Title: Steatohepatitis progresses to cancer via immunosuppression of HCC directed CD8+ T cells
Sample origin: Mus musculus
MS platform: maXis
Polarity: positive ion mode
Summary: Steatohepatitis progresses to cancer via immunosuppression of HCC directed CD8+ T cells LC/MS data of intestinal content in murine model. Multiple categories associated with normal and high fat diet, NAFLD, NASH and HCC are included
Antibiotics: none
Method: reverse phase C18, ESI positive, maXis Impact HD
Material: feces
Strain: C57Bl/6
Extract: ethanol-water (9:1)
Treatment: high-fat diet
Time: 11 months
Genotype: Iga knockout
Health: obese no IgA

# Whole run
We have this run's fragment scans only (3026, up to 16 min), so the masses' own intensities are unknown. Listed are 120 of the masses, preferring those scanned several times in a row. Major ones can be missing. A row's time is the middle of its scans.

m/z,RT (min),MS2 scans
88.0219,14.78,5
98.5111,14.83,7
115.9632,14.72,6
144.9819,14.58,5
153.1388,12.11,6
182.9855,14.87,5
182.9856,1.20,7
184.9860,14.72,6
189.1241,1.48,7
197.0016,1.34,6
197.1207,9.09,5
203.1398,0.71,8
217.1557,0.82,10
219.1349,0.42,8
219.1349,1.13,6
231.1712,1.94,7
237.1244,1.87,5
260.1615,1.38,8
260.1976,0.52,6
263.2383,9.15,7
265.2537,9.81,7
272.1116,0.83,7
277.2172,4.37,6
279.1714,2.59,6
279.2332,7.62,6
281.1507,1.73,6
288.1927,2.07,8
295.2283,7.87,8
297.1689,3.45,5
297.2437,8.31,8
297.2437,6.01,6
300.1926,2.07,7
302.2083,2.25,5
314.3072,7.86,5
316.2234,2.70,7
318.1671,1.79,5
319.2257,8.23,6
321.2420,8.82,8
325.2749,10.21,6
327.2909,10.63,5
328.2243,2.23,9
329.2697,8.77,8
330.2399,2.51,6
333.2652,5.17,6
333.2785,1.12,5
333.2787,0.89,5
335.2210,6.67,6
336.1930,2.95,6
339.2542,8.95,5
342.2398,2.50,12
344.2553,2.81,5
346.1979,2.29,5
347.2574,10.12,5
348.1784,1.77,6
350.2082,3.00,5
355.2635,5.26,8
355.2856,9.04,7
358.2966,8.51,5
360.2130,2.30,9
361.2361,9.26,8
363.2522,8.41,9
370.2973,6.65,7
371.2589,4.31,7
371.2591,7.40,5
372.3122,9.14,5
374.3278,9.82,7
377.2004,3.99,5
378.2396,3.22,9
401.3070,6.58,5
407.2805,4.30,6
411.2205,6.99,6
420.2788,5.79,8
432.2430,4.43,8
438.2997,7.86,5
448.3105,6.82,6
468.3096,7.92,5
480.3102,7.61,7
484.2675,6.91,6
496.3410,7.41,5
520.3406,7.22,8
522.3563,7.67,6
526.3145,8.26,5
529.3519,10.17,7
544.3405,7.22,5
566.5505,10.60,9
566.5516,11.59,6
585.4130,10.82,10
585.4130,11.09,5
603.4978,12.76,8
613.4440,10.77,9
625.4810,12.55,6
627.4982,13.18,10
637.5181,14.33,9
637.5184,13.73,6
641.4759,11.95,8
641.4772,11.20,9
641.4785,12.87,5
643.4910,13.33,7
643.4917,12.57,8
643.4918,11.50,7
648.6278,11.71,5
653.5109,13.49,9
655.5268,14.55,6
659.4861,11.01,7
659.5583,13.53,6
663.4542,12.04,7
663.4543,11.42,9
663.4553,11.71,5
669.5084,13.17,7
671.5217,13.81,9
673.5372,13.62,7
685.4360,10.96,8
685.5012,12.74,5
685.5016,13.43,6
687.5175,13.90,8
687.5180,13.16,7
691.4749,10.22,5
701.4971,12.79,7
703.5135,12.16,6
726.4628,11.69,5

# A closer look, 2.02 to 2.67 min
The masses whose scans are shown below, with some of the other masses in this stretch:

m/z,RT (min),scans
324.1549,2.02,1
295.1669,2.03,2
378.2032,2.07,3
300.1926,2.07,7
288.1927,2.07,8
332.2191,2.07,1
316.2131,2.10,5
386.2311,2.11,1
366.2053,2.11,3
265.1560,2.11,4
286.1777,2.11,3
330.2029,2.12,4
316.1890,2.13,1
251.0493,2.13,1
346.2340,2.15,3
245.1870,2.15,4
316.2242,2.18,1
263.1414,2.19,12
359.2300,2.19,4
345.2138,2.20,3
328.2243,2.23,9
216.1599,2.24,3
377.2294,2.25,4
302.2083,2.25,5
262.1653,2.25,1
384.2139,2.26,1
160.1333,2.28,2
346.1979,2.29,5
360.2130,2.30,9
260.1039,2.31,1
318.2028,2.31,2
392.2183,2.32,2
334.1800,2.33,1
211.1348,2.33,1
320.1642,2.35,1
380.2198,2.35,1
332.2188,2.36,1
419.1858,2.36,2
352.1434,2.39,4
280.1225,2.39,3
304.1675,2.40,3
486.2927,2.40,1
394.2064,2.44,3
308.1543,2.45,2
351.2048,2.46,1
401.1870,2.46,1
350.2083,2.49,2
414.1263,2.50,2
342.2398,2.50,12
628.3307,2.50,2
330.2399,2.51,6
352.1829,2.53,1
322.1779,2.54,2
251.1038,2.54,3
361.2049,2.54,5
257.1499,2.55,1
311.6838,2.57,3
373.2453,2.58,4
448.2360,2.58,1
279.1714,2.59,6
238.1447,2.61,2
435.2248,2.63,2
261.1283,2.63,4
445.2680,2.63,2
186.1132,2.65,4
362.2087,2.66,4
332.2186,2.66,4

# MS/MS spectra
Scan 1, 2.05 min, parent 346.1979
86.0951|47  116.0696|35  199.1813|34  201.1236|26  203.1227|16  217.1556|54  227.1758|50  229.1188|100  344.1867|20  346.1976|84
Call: Tentative composition C15H28N3O6+.
Peaks: 116.0696 C5H10NO2+ | 199.1813 C11H23N2O+ | 201.1236 C9H17N2O3+ | 217.1556 C10H21N2O3+ | 227.1758 C12H23N2O2+ | 229.1188 C10H17N2O4+ | 346.1976 C15H28N3O6+ (precursor)
Candidates for C15H27N3O6 [M+H]+, with the chance of each: 7% Leu-Asp-Val, CC(C)CC(N)C(=O)NC(CC(=O)O)C(=O)NC(C(=O)O)C(C)C | 6% Glu-Val-Val, CC(C)C(NC(=O)C(NC(=O)C(N)CCC(=O)O)C(C)C)C(=O)O | 87% not listed

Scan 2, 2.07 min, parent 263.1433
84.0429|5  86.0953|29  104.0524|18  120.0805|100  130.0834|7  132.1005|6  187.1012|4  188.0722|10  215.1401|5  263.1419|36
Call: Likely formula C11H22N2O3S ([M+H]+, ion C11H23N2O3S+). Likely class: Carboxylic acids and derivatives. This scan alone may not settle the call.
Peaks: 104.0524 C4H10NS+ | 120.0805 C8H10N+ | 215.1401 C10H19N2O3+ loss of CH4S | 263.1419 C11H23N2O3S+ (precursor)

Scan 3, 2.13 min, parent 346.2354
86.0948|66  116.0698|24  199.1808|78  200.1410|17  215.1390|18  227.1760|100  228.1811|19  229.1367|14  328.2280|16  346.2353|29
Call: Likely formula C16H31N3O5 ([M+H]+, ion C16H32N3O5+).
Peaks: 116.0698 C5H10NO2+ | 199.1808 C11H23N2O+ | 215.1390 C10H19N2O3+ | 227.1760 C12H23N2O2+ | 346.2353 C16H32N3O5+ (precursor)

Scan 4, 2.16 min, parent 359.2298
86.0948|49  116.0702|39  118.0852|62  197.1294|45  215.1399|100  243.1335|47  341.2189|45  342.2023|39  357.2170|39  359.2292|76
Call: Likely formula C16H30N4O5 ([M+H]+, ion C16H31N4O5+).
Peaks: 116.0702 C5H10NO2+ | 197.1294 C10H17N2O2+ | 215.1399 C10H19N2O3+ | 243.1335 C11H19N2O4+ | 341.2189 C16H29N4O4+ loss of H2O | 342.2023 C16H28N3O5+ loss of NH3 | 359.2292 C16H31N4O5+ (precursor)

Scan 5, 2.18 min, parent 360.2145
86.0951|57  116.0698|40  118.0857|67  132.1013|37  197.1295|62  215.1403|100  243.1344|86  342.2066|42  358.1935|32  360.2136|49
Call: Likely formula C16H29N3O6 ([M+H]+, ion C16H30N3O6+).
Peaks: 116.0698 C5H10NO2+ | 118.0857 C5H12NO2+ | 132.1013 C6H14NO2+ | 197.1295 C10H17N2O2+ | 215.1403 C10H19N2O3+ | 243.1344 C11H19N2O4+ | 360.2136 C16H30N3O6+ (precursor)
Candidates for C16H29N3O6 [M+H]+, with the chance of each: 7% Glu-Leu-Val, CC(C)CC(NC(=O)C(N)CCC(=O)O)C(=O)NC(C(=O)O)C(C)C | 6% Glu-Ile-Val, CCC(C)C(NC(=O)C(N)CCC(=O)O)C(=O)NC(C(=O)O)C(C)C | 87% not listed

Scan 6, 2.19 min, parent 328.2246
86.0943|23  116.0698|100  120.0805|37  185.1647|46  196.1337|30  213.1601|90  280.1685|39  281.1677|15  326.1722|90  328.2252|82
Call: Likely formula C16H29N3O4 ([M+H]+, ion C16H30N3O4+).
Peaks: 116.0698 C5H10NO2+ | 120.0805 C8H10N+ | 185.1647 C10H21N2O+ | 196.1337 C11H18NO2+ | 213.1601 C11H21N2O2+ | 328.2252 C16H30N3O4+ (precursor)
Candidates for C16H29N3O4 [M+H]+, with the chance of each: 6% Leu-Val-Pro, CC(C)CC(N)C(=O)NC(C(=O)N1CCCC1C(=O)O)C(C)C | 6% Ile-Val-Pro, CCC(C)C(N)C(=O)NC(C(=O)N1CCCC1C(=O)O)C(C)C | 88% not listed

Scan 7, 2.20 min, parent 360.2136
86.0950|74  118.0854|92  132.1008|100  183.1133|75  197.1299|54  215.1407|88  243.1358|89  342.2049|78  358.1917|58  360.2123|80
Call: Likely formula C16H29N3O6 ([M+H]+, ion C16H30N3O6+).
Peaks: 118.0854 C5H12NO2+ | 132.1008 C6H14NO2+ | 183.1133 C9H15N2O2+ | 197.1299 C10H17N2O2+ | 215.1407 C13H17N3+• | 243.1358 C14H17N3O+• | 360.2123 C16H30N3O6+ (precursor)
Candidates for C16H29N3O6 [M+H]+, with the chance of each: 7% Glu-Leu-Val, CC(C)CC(NC(=O)C(N)CCC(=O)O)C(=O)NC(C(=O)O)C(C)C | 6% Glu-Ile-Val, CCC(C)C(NC(=O)C(N)CCC(=O)O)C(=O)NC(C(=O)O)C(C)C | 87% not listed

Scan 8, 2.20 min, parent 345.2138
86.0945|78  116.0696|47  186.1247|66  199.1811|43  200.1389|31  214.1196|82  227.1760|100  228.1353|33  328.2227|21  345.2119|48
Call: Likely formula C15H28N4O5 ([M+H]+, ion C15H29N4O5+).
Peaks: 186.1247 C8H16N3O2+ | 199.1811 C11H23N2O+ | 200.1389 C9H18N3O2+ | 214.1196 C9H16N3O3+ | 227.1760 C12H23N2O2+ | 228.1353 C10H18N3O3+ | 345.2119 C15H29N4O5+ (precursor)
Candidates for C15H28N4O5 [M+H]+, with the chance of each: 7% Asn-Val-Ile, CCC(C)C(NC(=O)C(NC(=O)C(N)CC(N)=O)C(C)C)C(=O)O | 5% Asn-Val-Leu, CC(C)CC(NC(=O)C(NC(=O)C(N)CC(N)=O)C(C)C)C(=O)O | 3% Asn-Ile-Val, CCC(C)C(NC(=O)C(N)CC(N)=O)C(=O)NC(C(=O)O)C(C)C | 85% not listed

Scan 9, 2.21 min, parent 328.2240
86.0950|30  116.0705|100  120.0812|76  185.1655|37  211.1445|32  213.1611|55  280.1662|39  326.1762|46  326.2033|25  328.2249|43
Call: Likely formula C16H29N3O4 ([M+H]+, ion C16H30N3O4+).
Peaks: 116.0705 C5H10NO2+ | 120.0812 C8H10N+ | 185.1655 C10H21N2O+ | 211.1445 C11H19N2O2+ | 213.1611 C11H21N2O2+ | 280.1662 C14H22N3O3+ | 328.2249 C16H30N3O4+ (precursor)
Candidates for C16H29N3O4 [M+H]+, with the chance of each: 6% Leu-Val-Pro, CC(C)CC(N)C(=O)NC(C(=O)N1CCCC1C(=O)O)C(C)C | 6% Ile-Val-Pro, CCC(C)C(N)C(=O)NC(C(=O)N1CCCC1C(=O)O)C(C)C | 88% not listed

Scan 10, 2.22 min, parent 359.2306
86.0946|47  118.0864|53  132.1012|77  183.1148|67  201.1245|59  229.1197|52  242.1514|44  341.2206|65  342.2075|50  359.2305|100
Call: Likely formula C16H30N4O5 ([M+H]+, ion C16H31N4O5+).
Peaks: 118.0864 C5H12NO2+ | 132.1012 C6H14NO2+ | 201.1245 C9H17N2O3+ | 229.1197 C10H17N2O4+ | 341.2206 C16H29N4O4+ loss of H2O | 359.2305 C16H31N4O5+ (precursor)

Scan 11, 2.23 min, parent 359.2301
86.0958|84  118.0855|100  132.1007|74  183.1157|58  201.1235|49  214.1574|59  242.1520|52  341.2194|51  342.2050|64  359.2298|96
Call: Likely formula C16H30N4O5 ([M+H]+, ion C16H31N4O5+).
Peaks: 86.0958 C5H12N+ | 118.0855 C5H12NO2+ | 183.1157 C14H15+ | 201.1235 C9H17N2O3+ | 341.2194 C16H29N4O4+ loss of H2O | 359.2298 C16H31N4O5+ (precursor)

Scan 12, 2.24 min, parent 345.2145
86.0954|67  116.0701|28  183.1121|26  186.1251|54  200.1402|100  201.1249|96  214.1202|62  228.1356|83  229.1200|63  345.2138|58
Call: Likely formula C15H28N4O5 ([M+H]+, ion C15H29N4O5+).
Peaks: 86.0954 C5H12N+ | 116.0701 C5H10NO2+ | 183.1121 C9H15N2O2+ | 200.1402 C9H18N3O2+ | 201.1249 C12H15N3+• | 229.1200 C13H15N3O+• | 345.2138 C15H29N4O5+ (precursor)

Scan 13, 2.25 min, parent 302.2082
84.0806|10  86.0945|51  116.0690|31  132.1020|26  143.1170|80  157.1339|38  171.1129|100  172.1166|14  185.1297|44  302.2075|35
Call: Likely formula C14H27N3O4 ([M+H]+, ion C14H28N3O4+).
Peaks: 84.0806 C5H10N+ | 132.1020 C6H14NO2+ | 143.1170 C7H15N2O+ | 157.1339 C8H17N2O+ | 171.1129 C8H15N2O2+ | 185.1297 C9H17N2O2+ | 302.2075 C14H28N3O4+ (precursor)
Candidates for C14H27N3O4 [M+H]+, with the chance of each: 16% Ala-Leu-Val, CC(C)CC(NC(=O)C(C)N)C(=O)NC(C(=O)O)C(C)C | 9% Ala-Ile-Val, CCC(C)C(NC(=O)C(C)N)C(=O)NC(C(=O)O)C(C)C | 3% Ala-Val-Leu, CC(C)CC(NC(=O)C(NC(=O)C(C)N)C(C)C)C(=O)O | 72% not listed

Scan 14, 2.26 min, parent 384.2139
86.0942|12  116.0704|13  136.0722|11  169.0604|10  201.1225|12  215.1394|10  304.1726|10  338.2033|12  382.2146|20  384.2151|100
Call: Small ions: 169.0604 C7H9N2O3+, 116.0704 C5H10NO2+.

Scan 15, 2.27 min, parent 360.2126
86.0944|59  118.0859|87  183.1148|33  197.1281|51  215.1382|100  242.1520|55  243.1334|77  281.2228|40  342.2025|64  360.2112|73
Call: Likely formula C16H29N3O6 ([M+H]+, ion C16H30N3O6+).
Peaks: 118.0859 C5H12NO2+ | 197.1281 C10H17N2O2+ | 215.1382 C10H19N2O3+ | 243.1334 C11H19N2O4+ | 342.2025 C16H28N3O5+ loss of H2O | 360.2112 C16H30N3O6+ (precursor)
Candidates for C16H29N3O6 [M+H]+, with the chance of each: 7% Glu-Leu-Val, CC(C)CC(NC(=O)C(N)CCC(=O)O)C(=O)NC(C(=O)O)C(C)C | 6% Glu-Ile-Val, CCC(C)C(NC(=O)C(N)CCC(=O)O)C(=O)NC(C(=O)O)C(C)C | 87% not listed

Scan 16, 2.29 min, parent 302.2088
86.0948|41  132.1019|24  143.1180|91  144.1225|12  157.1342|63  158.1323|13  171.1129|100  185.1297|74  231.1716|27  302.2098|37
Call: Likely formula C14H27N3O4 ([M+H]+, ion C14H28N3O4+).
Peaks: 132.1019 C6H14NO2+ | 143.1180 C7H15N2O+ | 157.1342 C8H17N2O+ | 171.1129 C8H15N2O2+ | 185.1297 C9H17N2O2+ | 231.1716 C11H23N2O3+ loss of C3H5NO | 302.2098 C14H28N3O4+ (precursor)
Candidates for C14H27N3O4 [M+H]+, with the chance of each: 17% Ala-Leu-Val, CC(C)CC(NC(=O)C(C)N)C(=O)NC(C(=O)O)C(C)C | 9% Ala-Ile-Val, CCC(C)C(NC(=O)C(C)N)C(=O)NC(C(=O)O)C(C)C | 3% Ala-Val-Leu, CC(C)CC(NC(=O)C(NC(=O)C(C)N)C(C)C)C(=O)O | 71% not listed

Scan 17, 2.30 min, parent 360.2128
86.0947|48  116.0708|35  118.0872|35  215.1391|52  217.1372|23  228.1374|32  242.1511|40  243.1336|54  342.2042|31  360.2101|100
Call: Likely formula C16H29N3O6 ([M+H]+, ion C16H30N3O6+).
Peaks: 116.0708 C5H10NO2+ | 118.0872 C5H12NO2+ | 215.1391 C10H19N2O3+ | 228.1374 C15H18NO+ | 243.1336 C11H19N2O4+ | 342.2042 C16H28N3O5+ loss of H2O | 360.2101 C16H30N3O6+ (precursor)

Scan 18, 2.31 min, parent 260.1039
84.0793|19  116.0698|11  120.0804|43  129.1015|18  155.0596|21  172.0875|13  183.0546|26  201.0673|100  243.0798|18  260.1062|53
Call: Tentative formulas, best first: C13H14N3O3+ 0.96. The first would be C13H13N3O3 as [M+H]+. Under C13H14N3O3+: fragments: 201.0673 C11H9N2O2+, 183.0546 C11H7N2O+, 172.0875 C10H10N3+, 155.0596 C10H7N2+, 120.0804 C8H10N+, 116.0698 C5H10NO2+.

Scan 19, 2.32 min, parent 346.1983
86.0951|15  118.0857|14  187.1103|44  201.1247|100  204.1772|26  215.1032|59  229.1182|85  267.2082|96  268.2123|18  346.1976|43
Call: Likely formula C15H27N3O6 ([M+H]+, ion C15H28N3O6+).
Peaks: 118.0857 C5H12NO2+ | 187.1103 C11H13N3+• | 201.1247 C9H17N2O3+ | 215.1032 C9H15N2O4+ | 229.1182 C10H17N2O4+ | 346.1976 C15H28N3O6+ (precursor)

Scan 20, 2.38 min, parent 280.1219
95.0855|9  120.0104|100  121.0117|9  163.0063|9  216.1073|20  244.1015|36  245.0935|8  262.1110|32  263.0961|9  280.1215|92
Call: Likely formula C11H21NO5S ([M+H]+, ion C11H22NO5S+). Likely class: Carboxylic acids and derivatives.
Peaks: 95.0855 C7H11+ | 120.0104 C3H6NO2S+ | 163.0063 C5H7O4S+ | 244.1015 C11H18NO3S+ loss of 2 H2O | 262.1110 C11H20NO4S+ loss of H2O | 263.0961 C11H19O5S+ loss of NH3 | 280.1215 C11H22NO5S+ (precursor)
Candidates for C11H21NO5S [M+H]+, with the chance of each: 12% CCCCCC(O)C(SCC(N)C(=O)O)C(=O)O (in silico) | 88% not listed

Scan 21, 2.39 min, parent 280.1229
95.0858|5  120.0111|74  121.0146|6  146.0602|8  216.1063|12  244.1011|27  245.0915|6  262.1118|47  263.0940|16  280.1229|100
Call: Likely formula C11H21NO5S ([M+H]+, ion C11H22NO5S+). Likely class: Carboxylic acids and derivatives.
Peaks: 95.0858 C7H11+ | 120.0111 C3H6NO2S+ | 146.0602 C9H8NO+ | 216.1063 C10H18NO2S+ loss of CH2O2 + H2O | 244.1011 C11H18NO3S+ loss of 2 H2O | 262.1118 C11H20NO4S+ loss of H2O | 263.0940 C11H19O5S+ loss of NH3 | 280.1229 C11H22NO5S+ (precursor)
Candidates for C11H21NO5S [M+H]+, with the chance of each: 12% CCCCCC(O)C(SCC(N)C(=O)O)C(=O)O (in silico) | 88% not listed

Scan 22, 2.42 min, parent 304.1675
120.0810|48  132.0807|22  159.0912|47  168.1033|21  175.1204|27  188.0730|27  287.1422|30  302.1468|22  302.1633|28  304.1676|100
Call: Tentative composition C16H22N3O3+. This scan alone may not settle the call.

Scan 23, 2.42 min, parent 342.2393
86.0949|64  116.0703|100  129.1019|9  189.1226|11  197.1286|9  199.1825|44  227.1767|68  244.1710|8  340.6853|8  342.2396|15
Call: Likely formula C17H31N3O4 ([M+H]+, ion C17H32N3O4+). This scan alone may not settle the call.
Peaks: 116.0703 C5H10NO2+ | 129.1019 C6H13N2O+ | 189.1226 C8H17N2O3+ | 197.1286 C10H17N2O2+ | 227.1767 C12H23N2O2+ | 244.1710 C16H22NO+ | 342.2396 C17H32N3O4+ (precursor)

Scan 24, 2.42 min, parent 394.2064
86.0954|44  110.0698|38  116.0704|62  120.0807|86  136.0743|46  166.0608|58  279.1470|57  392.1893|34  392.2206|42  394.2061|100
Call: Tentative composition C18H28N5O5+. This scan alone may not settle the call.
Peaks: 86.0954 C5H12N+ | 116.0704 C5H10NO2+ | 120.0807 C8H10N+ | 136.0743 C6H8N4+• | 166.0608 C7H8N3O2+ | 394.2061 C18H28N5O5+ (precursor)

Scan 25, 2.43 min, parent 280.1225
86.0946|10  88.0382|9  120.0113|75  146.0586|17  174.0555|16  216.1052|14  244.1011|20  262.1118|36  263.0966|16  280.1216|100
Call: Likely formula C11H21NO5S ([M+H]+, ion C11H22NO5S+). Likely class: Carboxylic acids and derivatives.
Peaks: 120.0113 C3H6NO2S+ | 216.1052 C10H18NO2S+ loss of CH2O2 + H2O | 244.1011 C11H18NO3S+ loss of 2 H2O | 262.1118 C11H20NO4S+ loss of H2O | 263.0966 C11H19O5S+ loss of NH3 | 280.1216 C11H22NO5S+ (precursor)
Candidates for C11H21NO5S [M+H]+, with the chance of each: 12% CCCCCC(O)C(SCC(N)C(=O)O)C(=O)O (in silico) | 88% not listed

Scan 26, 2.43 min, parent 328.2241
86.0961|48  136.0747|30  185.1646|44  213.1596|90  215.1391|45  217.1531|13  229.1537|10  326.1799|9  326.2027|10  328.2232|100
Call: Likely formula C16H29N3O4 ([M+H]+, ion C16H30N3O4+).
Peaks: 86.0961 C5H12N+ | 136.0747 C8H10NO+ | 185.1646 C10H21N2O+ | 213.1596 C11H21N2O2+ | 215.1391 C10H19N2O3+ | 229.1537 C11H21N2O3+ loss of C5H9NO | 328.2232 C16H30N3O4+ (precursor)

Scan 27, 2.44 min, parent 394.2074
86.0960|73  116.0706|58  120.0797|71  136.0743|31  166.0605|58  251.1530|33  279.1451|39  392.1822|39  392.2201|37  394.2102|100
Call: Tentative composition C18H28N5O5+. This scan alone may not settle the call.
Peaks: 86.0960 C5H12N+ | 116.0706 C5H10NO2+ | 120.0797 C8H10N+ | 136.0743 C6H8N4+• | 166.0605 C7H8N3O2+ | 251.1530 C17H19N2+ | 279.1451 C13H19N4O3+ | 394.2102 C18H28N5O5+ (precursor)

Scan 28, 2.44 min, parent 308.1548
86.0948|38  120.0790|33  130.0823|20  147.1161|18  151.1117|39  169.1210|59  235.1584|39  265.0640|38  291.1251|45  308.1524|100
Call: No confident match or formula.

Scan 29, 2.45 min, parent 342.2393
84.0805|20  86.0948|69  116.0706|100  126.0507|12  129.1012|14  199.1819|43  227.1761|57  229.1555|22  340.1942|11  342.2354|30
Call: Likely formula C17H31N3O4 ([M+H]+, ion C17H32N3O4+).
Peaks: 84.0805 C5H10N+ | 116.0706 C5H10NO2+ | 129.1012 C6H13N2O+ | 199.1819 C11H23N2O+ | 227.1761 C12H23N2O2+ | 229.1555 C11H21N2O3+ | 342.2354 C17H32N3O4+ (precursor)
Candidates for C17H31N3O4 [M+H]+, with the chance of each: 15% Ile-Leu-Pro, CCC(C)C(N)C(=O)NC(CC(C)C)C(=O)N1CCCC1C(=O)O | 14% Ile-Ile-Pro, CCC(C)C(N)C(=O)NC(C(=O)N1CCCC1C(=O)O)C(C)CC | 14% Leu-Ile-Pro, CCC(C)C(NC(=O)C(N)CC(C)C)C(=O)N1CCCC1C(=O)O | 13% Leu-Leu-Pro, CC(C)CC(N)C(=O)NC(CC(C)C)C(=O)N1CCCC1C(=O)O | 44% not listed

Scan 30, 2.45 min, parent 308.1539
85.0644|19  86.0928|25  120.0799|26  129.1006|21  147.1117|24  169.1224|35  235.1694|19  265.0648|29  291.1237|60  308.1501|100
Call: No annotation.

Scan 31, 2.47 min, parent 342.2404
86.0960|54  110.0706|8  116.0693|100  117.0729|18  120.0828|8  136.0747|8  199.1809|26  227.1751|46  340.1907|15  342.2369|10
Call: Likely formula C17H31N3O4 ([M+H]+, ion C17H32N3O4+).

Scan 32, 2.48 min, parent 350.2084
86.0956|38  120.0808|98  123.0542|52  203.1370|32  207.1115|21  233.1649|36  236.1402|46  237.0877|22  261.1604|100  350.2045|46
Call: Tentative composition C18H28N3O4+.
Peaks: 86.0956 C5H12N+ | 120.0808 C8H10N+ | 123.0542 C6H7N2O+ | 207.1115 C11H15N2O2+ | 233.1649 C14H21N2O+ | 236.1402 C12H18N3O2+ | 237.0877 C11H13N2O4+ | 261.1604 C15H21N2O2+ loss of C3H7NO2 | 350.2045 C18H28N3O4+ (precursor)
Candidates for C18H27N3O4 [M+H]+, with the chance of each: 10% Phe-Leu-Ala, CC(C)CC(NC(=O)C(N)Cc1ccccc1)C(=O)NC(C)C(=O)O | 8% Phe-Ile-Ala, CCC(C)C(NC(=O)C(N)Cc1ccccc1)C(=O)NC(C)C(=O)O | 7% Leu-Phe-Ala, CC(C)CC(N)C(=O)NC(Cc1ccccc1)C(=O)NC(C)C(=O)O | 4% COC(=O)CNC(=O)C(CC(C)C)NC(=O)C(N)Cc1ccccc1 (in silico) | 71% not listed

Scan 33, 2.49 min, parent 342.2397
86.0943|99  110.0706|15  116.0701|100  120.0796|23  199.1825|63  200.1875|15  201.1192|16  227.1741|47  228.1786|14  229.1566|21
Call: Likely formula C17H31N3O4 ([M+H]+, ion C17H32N3O4+).

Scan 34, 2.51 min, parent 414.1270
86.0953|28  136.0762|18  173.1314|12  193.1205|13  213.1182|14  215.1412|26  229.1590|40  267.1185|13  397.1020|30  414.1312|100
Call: Small ions: 136.0762 C8H10NO+, 86.0953 C5H12N+.

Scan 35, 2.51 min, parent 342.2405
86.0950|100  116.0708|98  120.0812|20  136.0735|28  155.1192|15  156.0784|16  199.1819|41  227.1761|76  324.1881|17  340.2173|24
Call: The ion is C17H32N3O4+. This scan alone may not settle the call.

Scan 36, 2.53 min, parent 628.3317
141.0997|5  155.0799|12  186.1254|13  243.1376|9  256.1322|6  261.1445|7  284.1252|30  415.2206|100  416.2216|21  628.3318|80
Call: Likely formula C27H45N7O10 ([M+H]+, ion C27H46N7O10+).
Peaks: 155.0799 C5H9N5O+• | 243.1376 C16H19O2+ | 628.3318 C27H46N7O10+ (precursor)
Candidates for C27H45N7O10 [M+H]+, with the chance of each: 8% CCC(C)C(NC(=O)C(CCC(=O)O)NC(=O)CNC(=O)C1CCCN1C(=O)C(NC(=O)C(N)CC(N)=O)C(C)C)C(=O)O (in silico) | 3% CC(C)CC(NC(=O)C(CCC(=O)O)NC(=O)CNC(=O)C1CCCN1C(=O)C(NC(=O)C(N)CC(N)=O)C(C)C)C(=O)O (in silico) | 89% not listed

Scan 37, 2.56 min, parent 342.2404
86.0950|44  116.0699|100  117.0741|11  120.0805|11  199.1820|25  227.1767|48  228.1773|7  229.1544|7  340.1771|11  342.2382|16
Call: Tentatively Ile-Ile-Pro, CCC(C)C(N)C(=O)NC(C(=O)N1CCCC1C(=O)O)C(C)CC or a related isomer (C17H31N3O4, [M+H]+).
Peaks: 116.0699 C5H10NO2+ | 120.0805 C8H10N+ | 227.1767 C12H23N2O2+ | 229.1544 C11H21N2O3+ | 342.2382 C17H32N3O4+ (precursor)
Candidates for C17H31N3O4 [M+H]+, with the chance of each: 16% Ile-Ile-Pro, CCC(C)C(N)C(=O)NC(C(=O)N1CCCC1C(=O)O)C(C)CC | 8% Leu-Ile-Pro, CCC(C)C(NC(=O)C(N)CC(C)C)C(=O)N1CCCC1C(=O)O | 8% Ile-Leu-Pro, CCC(C)C(N)C(=O)NC(CC(C)C)C(=O)N1CCCC1C(=O)O | 5% Leu-Leu-Pro, CC(C)CC(N)C(=O)NC(CC(C)C)C(=O)N1CCCC1C(=O)O | 63% not listed

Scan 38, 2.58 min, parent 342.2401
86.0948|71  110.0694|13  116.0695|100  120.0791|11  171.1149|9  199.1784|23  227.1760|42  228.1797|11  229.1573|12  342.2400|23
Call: The ion is C17H32N3O4+. This scan alone may not settle the call.

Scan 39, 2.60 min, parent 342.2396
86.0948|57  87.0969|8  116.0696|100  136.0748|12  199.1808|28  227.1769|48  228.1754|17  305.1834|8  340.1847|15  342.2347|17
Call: Likely formula C17H31N3O4 ([M+H]+, ion C17H32N3O4+).
Peaks: 116.0696 C5H10NO2+ | 136.0748 C8H10NO+ | 199.1808 C11H23N2O+ | 227.1769 C12H23N2O2+ | 228.1754 C16H22N+ | 342.2347 C17H32N3O4+ (precursor)
Candidates for C17H31N3O4 [M+H]+, with the chance of each: 21% Ile-Leu-Pro, CCC(C)C(N)C(=O)NC(CC(C)C)C(=O)N1CCCC1C(=O)O | 16% Ile-Ile-Pro, CCC(C)C(N)C(=O)NC(C(=O)N1CCCC1C(=O)O)C(C)CC | 15% Leu-Ile-Pro, CCC(C)C(NC(=O)C(N)CC(C)C)C(=O)N1CCCC1C(=O)O | 10% Leu-Leu-Pro, CC(C)CC(N)C(=O)NC(CC(C)C)C(=O)N1CCCC1C(=O)O | 38% not listed

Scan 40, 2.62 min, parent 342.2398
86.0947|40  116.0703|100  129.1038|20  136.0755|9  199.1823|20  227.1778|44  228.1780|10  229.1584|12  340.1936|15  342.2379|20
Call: Tentative composition C17H32N3O4+.

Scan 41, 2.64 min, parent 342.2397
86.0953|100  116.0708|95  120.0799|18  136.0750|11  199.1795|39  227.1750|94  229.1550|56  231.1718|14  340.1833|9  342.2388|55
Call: Likely formula C17H31N3O4 ([M+H]+, ion C17H32N3O4+).
Peaks: 116.0708 C5H10NO2+ | 120.0799 C8H10N+ | 136.0750 C8H10NO+ | 199.1795 C11H23N2O+ | 227.1750 C12H23N2O2+ | 229.1550 C11H21N2O3+ | 231.1718 C11H23N2O3+ | 342.2388 C17H32N3O4+ (precursor)

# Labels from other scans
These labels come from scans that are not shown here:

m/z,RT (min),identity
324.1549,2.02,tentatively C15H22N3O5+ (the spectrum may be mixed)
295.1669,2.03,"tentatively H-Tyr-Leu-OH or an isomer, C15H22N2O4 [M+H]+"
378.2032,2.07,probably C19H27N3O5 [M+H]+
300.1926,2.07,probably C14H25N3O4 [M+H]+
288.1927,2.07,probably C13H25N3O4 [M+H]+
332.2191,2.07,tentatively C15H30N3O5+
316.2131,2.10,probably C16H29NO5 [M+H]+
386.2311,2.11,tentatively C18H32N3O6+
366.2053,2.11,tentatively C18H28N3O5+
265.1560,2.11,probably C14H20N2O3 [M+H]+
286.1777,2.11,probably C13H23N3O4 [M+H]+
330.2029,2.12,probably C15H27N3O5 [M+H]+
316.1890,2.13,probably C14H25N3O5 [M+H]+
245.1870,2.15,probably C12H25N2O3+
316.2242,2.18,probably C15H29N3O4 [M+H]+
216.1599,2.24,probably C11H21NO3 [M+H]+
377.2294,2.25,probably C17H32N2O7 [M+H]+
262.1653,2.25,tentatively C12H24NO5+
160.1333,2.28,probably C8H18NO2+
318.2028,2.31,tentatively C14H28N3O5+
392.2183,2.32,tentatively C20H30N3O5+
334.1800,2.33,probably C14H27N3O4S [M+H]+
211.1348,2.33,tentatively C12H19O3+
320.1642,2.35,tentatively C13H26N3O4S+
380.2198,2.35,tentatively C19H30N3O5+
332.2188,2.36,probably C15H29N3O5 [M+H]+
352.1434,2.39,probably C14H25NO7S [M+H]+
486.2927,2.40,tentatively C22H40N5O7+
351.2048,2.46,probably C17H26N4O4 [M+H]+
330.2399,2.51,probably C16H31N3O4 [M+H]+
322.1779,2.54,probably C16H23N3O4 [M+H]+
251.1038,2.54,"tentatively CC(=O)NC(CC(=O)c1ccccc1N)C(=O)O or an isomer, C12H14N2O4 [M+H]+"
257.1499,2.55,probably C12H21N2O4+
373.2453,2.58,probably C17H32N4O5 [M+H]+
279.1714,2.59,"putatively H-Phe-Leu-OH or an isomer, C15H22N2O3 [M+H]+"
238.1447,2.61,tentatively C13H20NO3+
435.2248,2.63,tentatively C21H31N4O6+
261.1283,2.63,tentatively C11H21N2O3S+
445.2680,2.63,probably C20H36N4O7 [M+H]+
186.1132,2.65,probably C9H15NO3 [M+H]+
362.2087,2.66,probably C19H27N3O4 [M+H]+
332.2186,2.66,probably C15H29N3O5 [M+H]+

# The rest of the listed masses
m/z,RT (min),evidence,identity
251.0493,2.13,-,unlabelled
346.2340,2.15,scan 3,probably C16H31N3O5 [M+H]+
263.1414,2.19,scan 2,probably C11H22N2O3S [M+H]+
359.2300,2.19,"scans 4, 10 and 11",probably C16H30N4O5 [M+H]+
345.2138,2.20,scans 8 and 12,probably C15H28N4O5 [M+H]+
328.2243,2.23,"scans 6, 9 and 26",probably C16H29N3O4 [M+H]+
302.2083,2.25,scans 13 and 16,probably C14H27N3O4 [M+H]+
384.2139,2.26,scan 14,unlabelled
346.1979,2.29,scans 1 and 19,probably C15H27N3O6 [M+H]+
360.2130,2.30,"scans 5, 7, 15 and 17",probably C16H29N3O6 [M+H]+
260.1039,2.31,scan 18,unlabelled
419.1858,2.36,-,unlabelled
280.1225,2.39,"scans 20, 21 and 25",probably C11H21NO5S [M+H]+
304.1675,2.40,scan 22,tentatively C16H22N3O3+
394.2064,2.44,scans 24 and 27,tentatively C18H28N5O5+
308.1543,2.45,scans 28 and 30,unlabelled
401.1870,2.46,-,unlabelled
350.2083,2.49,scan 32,tentatively C18H28N3O4+
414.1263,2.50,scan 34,unlabelled
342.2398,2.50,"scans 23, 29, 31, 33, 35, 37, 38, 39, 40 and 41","tentatively Ile-Ile-Pro or an isomer, C17H31N3O4 [M+H]+"
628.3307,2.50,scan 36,probably C27H45N7O10 [M+H]+
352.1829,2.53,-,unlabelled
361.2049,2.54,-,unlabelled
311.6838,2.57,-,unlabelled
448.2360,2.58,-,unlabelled